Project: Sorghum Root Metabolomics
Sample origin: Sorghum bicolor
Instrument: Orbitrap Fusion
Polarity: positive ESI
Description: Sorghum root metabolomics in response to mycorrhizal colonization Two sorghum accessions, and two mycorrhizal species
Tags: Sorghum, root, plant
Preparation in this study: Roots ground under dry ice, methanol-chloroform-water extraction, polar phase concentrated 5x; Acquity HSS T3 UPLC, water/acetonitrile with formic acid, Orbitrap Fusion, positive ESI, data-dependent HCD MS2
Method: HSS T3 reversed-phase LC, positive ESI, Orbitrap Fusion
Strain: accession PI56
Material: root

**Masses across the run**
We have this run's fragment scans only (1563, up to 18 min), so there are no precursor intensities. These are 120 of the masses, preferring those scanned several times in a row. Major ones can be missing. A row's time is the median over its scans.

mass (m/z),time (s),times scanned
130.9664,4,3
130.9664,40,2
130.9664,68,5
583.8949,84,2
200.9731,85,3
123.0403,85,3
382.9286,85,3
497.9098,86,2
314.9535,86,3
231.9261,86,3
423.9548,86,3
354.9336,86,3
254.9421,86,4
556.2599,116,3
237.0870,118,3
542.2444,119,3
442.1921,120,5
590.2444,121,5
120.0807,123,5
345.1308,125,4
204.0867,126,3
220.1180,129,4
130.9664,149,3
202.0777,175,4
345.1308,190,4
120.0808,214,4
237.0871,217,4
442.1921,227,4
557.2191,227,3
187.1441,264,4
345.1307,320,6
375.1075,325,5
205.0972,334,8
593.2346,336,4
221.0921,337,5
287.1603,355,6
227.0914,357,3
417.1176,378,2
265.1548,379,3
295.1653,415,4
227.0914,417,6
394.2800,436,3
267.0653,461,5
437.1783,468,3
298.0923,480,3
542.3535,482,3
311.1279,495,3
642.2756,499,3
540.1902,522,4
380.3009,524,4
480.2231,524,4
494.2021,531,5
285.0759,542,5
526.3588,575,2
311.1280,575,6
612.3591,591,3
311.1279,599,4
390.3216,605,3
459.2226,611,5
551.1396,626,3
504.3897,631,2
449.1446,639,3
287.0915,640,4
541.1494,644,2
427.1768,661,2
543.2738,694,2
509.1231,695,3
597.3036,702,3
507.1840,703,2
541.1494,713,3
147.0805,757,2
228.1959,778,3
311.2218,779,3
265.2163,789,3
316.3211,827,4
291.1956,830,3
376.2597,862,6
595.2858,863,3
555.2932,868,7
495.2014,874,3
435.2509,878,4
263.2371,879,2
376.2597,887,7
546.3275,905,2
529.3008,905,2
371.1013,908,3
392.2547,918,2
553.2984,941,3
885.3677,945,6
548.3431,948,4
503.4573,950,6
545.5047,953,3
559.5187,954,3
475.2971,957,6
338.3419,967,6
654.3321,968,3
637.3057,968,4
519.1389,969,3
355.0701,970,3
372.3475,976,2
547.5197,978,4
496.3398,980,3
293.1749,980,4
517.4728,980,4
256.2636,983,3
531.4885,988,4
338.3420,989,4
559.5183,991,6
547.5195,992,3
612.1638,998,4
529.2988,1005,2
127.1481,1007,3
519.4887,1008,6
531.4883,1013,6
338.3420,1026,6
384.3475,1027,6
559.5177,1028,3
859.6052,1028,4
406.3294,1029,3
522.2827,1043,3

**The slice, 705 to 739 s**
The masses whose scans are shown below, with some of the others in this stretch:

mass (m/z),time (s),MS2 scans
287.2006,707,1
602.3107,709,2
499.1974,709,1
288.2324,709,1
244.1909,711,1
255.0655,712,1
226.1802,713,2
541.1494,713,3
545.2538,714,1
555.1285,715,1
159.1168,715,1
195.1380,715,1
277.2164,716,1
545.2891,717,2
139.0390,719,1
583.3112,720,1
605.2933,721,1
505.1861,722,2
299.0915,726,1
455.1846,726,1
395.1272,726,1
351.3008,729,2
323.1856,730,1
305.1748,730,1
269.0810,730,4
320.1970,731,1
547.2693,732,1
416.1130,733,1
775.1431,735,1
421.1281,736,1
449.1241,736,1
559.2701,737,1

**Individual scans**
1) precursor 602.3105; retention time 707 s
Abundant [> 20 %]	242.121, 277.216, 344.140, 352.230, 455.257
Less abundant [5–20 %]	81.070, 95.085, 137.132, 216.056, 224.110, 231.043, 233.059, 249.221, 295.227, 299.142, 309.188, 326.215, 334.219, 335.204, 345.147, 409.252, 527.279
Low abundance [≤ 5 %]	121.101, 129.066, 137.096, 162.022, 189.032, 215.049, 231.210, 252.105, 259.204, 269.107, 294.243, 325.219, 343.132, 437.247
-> Best ion formula, uncertain: C28H48N3O9S+. This spectrum alone may not be enough to confirm it. Confidence 0.63.
Peaks:
m/z 455.257 C26H37N3O2S+•
m/z 409.252 C18H37N2O8+
m/z 345.147 C15H25N2O5S+
m/z 334.219 C20H32NOS+
m/z 277.216 C18H29O2+
m/z 242.121 C12H20NO2S+
m/z 224.110 C12H18NOS+
m/z 137.132 C10H17+
m/z 95.085 C7H11+
m/z 81.070 C6H9+

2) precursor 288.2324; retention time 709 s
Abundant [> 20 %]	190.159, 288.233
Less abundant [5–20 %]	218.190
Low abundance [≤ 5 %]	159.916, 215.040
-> Likely formula C19H29NO ([M+H]+, ion C19H30NO+). Confidence 0.77.
Peaks:
m/z 288.233 precursor
m/z 190.159 C13H20N+ (C6H10O lost)

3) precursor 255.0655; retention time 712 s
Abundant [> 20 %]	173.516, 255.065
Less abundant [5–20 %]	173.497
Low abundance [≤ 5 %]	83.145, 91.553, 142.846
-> Best ion formula, uncertain: C15H11O4+. May be an in-source fragment.

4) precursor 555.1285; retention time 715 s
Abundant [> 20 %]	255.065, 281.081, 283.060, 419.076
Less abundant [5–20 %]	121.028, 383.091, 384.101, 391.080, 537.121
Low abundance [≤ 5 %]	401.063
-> Likely formula C31H22O10 ([M+H]+, ion C31H23O10+). Confidence 0.73.
Peaks:
m/z 391.080 C22H15O7+
m/z 383.091 C24H15O5+
m/z 283.060 C16H11O5+
m/z 281.081 C17H13O4+
m/z 255.065 C15H11O4+
m/z 121.028 C7H5O2+

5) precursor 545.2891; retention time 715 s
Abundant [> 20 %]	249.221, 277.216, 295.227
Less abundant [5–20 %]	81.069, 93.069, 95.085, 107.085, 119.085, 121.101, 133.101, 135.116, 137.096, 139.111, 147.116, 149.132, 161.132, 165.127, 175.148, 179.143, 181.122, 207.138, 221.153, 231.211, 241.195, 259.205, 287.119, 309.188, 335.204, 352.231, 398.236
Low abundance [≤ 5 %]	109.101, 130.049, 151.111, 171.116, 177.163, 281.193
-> Best ion formula, uncertain: C26H45N2O8S+. Confidence 0.56.
Peaks:
m/z 398.236 C24H34N2OS+•
m/z 352.231 C16H34NO7+
m/z 309.188 C18H29O2S+
m/z 277.216 C18H29O2+
m/z 259.205 C18H27O+
m/z 249.221 C17H29O+
m/z 241.195 C18H25+
m/z 231.211 C17H27+
m/z 221.153 C14H21O2+
m/z 207.138 C13H19O2+
m/z 181.122 C11H17O2+
m/z 179.143 C12H19O+
m/z 175.148 C13H19+
m/z 171.116 C13H15+
m/z 165.127 C11H17O+
m/z 161.132 C12H17+
m/z 151.111 C10H15O+
m/z 149.132 C11H17+
m/z 147.116 C11H15+
m/z 139.111 C9H15O+
m/z 137.096 C9H13O+
m/z 135.116 C10H15+
m/z 133.101 C10H13+
m/z 121.101 C9H13+
m/z 119.085 C9H11+
m/z 109.101 C8H13+
m/z 107.085 C8H11+
m/z 95.085 C7H11+
m/z 93.069 C7H9+
m/z 81.069 C6H9+

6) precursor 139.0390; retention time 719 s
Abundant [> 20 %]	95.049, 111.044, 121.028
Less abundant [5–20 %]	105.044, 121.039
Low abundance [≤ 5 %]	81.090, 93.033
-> Likely formula C7H6O3 ([M+H]+, ion C7H7O3+). Confidence 1.00. Class: Benzene and substituted derivatives.
Peaks:
m/z 121.028 C7H5O2+ (H2O lost)
m/z 111.044 C6H7O2+ (CO lost)
m/z 95.049 C6H7O+ (CO2 lost)
Structure candidates for C7H6O3 [M+H]+, most likely first:
4-Hydroxybenzoic acid, O=C(O)c1ccc(O)cc1 0.23
3-hydroxybenzoic acid, O=C(O)c1cccc(O)c1 0.12
Salicylic acid, O=C(O)c1ccccc1O 0.03
other 0.62

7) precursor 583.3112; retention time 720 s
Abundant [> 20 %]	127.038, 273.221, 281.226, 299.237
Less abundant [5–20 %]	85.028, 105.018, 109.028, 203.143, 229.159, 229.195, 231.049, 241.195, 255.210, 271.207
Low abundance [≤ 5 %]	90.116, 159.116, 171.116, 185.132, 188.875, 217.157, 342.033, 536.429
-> Likely formula C30H46O11 ([M+H]+, ion C30H47O11+).

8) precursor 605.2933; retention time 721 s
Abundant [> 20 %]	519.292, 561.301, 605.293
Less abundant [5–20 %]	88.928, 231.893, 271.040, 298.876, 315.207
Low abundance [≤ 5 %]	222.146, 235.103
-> Elutes with scan 7, and together they fit one molecule, C30H46O11, as [M+H]+ there and [M+Na]+ here. The ion is then C30H46NaO11+.
Peaks:
m/z 605.293 precursor
m/z 561.301 C29H46NaO9+ (CO2 lost)
m/z 519.292 C29H43O8+ (CH3NaO3 lost)

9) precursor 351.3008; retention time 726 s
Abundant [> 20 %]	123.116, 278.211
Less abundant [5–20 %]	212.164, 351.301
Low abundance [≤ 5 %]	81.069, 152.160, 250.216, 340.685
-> Likely formula C21H38N2O2 ([M+H]+, ion C21H39N2O2+). Confidence 0.94.
Peaks:
m/z 351.301 precursor
m/z 278.211 C17H28NO2+ (C4H11N lost)
m/z 212.164 C12H22NO2+
m/z 123.116 C9H15+
Structure candidates for C21H38N2O2 [M+H]+, most likely first:
CCCCCCCCC1CC(=O)N(C2CC(C)(C)NC(C)(C)C2)C1=O 0.23
CCC1C(=O)N(C2CC(C)(C)NC(C)(C)C2)C(=O)C1C(C)(CC)CC 0.05
CCC(C)(C)CC1C(=O)N(C2CC(C)(C)NC(C)(C)C2)C(=O)C1(C)C 0.04
other 0.68

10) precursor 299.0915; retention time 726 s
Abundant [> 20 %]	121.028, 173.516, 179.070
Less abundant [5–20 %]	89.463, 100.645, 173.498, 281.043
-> Composition C17H15O5+; not identified further. Confidence 0.99.
Peaks:
m/z 179.070 C10H11O3+
m/z 121.028 C7H5O2+

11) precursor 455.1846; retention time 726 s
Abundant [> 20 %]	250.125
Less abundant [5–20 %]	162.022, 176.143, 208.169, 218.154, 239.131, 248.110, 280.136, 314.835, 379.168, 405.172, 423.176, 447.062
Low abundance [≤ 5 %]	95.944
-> Best ion formula, uncertain: C21H31N2O7S+. Confidence 0.66.
Peaks:
m/z 379.168 C19H27N2O4S+ (C2H4O3 lost)
m/z 280.136 C15H22NO2S+
m/z 250.125 C14H20NOS+
m/z 248.110 C14H18NOS+
m/z 218.154 C14H20NO+
m/z 208.169 C13H22NO+
m/z 176.143 C12H18N+
m/z 162.022 C5H8NO3S+
Structure candidates for C21H30N2O7S [M+H]+, most likely first:
CCc1cccc(C)c1N(C(=O)CSCC(NC(=O)CC(=O)O)C(=O)O)C(C)COC 0.48
other 0.52

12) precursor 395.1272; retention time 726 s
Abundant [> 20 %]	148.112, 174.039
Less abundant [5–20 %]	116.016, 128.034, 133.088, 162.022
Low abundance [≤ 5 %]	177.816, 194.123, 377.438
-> Tentative formulas, best first: C18H23N2O6S+, score 0.76. If right, neutral C18H22N2O6S, [M+H]+. Assuming C18H23N2O6S+: peaks explained: 174.039 C6H8NO5+, 162.022 C5H8NO3S+, 148.112 C10H14N+, 128.034 C5H6NO3+, 116.016 C4H6NOS+. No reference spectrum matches.

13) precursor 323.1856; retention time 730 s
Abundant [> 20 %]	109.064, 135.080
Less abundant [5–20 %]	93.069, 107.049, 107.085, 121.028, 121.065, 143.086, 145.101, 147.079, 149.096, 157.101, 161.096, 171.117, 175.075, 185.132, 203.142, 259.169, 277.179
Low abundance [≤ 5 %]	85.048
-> Likely formula C18H26O5 ([M+H]+, ion C18H27O5+). Confidence 0.82.
Peaks:
m/z 277.179 C17H25O3+ (CH2O2 lost)
m/z 203.142 C14H19O+
m/z 185.132 C14H17+
m/z 175.075 C11H11O2+
m/z 171.117 C13H15+
m/z 161.096 C11H13O+
m/z 157.101 C12H13+
m/z 149.096 C10H13O+
m/z 147.079 C10H11O+
m/z 145.101 C11H13+
m/z 143.086 C11H11+
m/z 135.080 C9H11O+
m/z 121.065 C8H9O+
m/z 121.028 C7H5O2+
m/z 109.064 C7H9O+
m/z 107.085 C8H11+
m/z 107.049 C7H7O+
m/z 93.069 C7H9+

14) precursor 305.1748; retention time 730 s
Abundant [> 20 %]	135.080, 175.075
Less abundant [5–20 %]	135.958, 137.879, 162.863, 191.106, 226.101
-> Composition C18H25O4+; not identified further. Confidence 0.95.
Peaks:
m/z 191.106 C12H15O2+
m/z 175.075 C11H11O2+
m/z 135.080 C9H11O+
Structure candidates for C18H24O4 [M+H]+, most likely first:
2-Hydroxyestriol, CC12CCC3c4cc(O)c(O)cc4CCC3C1CC(O)C2O 0.11
other 0.89

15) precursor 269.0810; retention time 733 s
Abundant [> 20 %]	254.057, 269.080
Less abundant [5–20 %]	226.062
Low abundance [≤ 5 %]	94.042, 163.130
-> Likely formula C16H12O4 ([M+H]+, ion C16H13O4+). Confidence 0.91. Class: Flavonoids.
Peaks:
m/z 269.080 precursor
m/z 254.057 C15H10O4+•
m/z 226.062 C14H10O3+•
Structure candidates for C16H12O4 [M+H]+, most likely first:
Tectochrysin, COc1cc(O)c2c(=O)cc(-c3ccccc3)oc2c1 0.27
Trigraecum, COc1cc2c(=O)cc(-c3ccccc3)oc2cc1O 0.04
other 0.69

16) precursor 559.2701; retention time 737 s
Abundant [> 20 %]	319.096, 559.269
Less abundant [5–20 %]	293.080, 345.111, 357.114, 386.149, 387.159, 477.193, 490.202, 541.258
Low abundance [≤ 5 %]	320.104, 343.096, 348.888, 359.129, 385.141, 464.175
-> Mass differences fit H2O to 541.258. No confident formula. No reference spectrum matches.

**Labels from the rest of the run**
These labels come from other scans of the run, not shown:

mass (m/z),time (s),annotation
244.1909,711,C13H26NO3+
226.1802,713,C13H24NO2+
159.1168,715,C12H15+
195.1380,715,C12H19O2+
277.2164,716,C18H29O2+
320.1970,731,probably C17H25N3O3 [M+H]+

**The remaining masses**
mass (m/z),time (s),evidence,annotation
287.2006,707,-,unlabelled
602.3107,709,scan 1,tentatively C28H48N3O9S+
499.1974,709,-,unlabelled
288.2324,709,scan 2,probably C19H29NO [M+H]+
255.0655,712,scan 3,tentatively C15H11O4+
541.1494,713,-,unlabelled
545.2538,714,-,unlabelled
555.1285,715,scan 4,probably C31H22O10 [M+H]+
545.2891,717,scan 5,tentatively C26H45N2O8S+
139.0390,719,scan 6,probably C7H6O3 [M+H]+
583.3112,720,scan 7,probably C30H46O11 [M+H]+
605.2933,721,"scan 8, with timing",probably [M+Na]+ of the molecule that gives 583.3112 (C30H46O11)
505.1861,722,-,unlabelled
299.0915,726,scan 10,C17H15O5+
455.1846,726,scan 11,tentatively C21H31N2O7S+
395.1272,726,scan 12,unlabelled
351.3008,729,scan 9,probably C21H38N2O2 [M+H]+
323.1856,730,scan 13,probably C18H26O5 [M+H]+
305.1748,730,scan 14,C18H25O4+
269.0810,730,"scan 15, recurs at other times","probably C16H12O4 [M+H]+ (perhaps background, or a peak's tail)"
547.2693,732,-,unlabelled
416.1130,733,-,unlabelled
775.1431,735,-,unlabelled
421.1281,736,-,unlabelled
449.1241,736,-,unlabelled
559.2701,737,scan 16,unlabelled

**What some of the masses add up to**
- At 720 s, 2 masses probably come from one molecule, C30H46O11: 583.3112 [M+H]+ and 605.2933 [M+Na]+.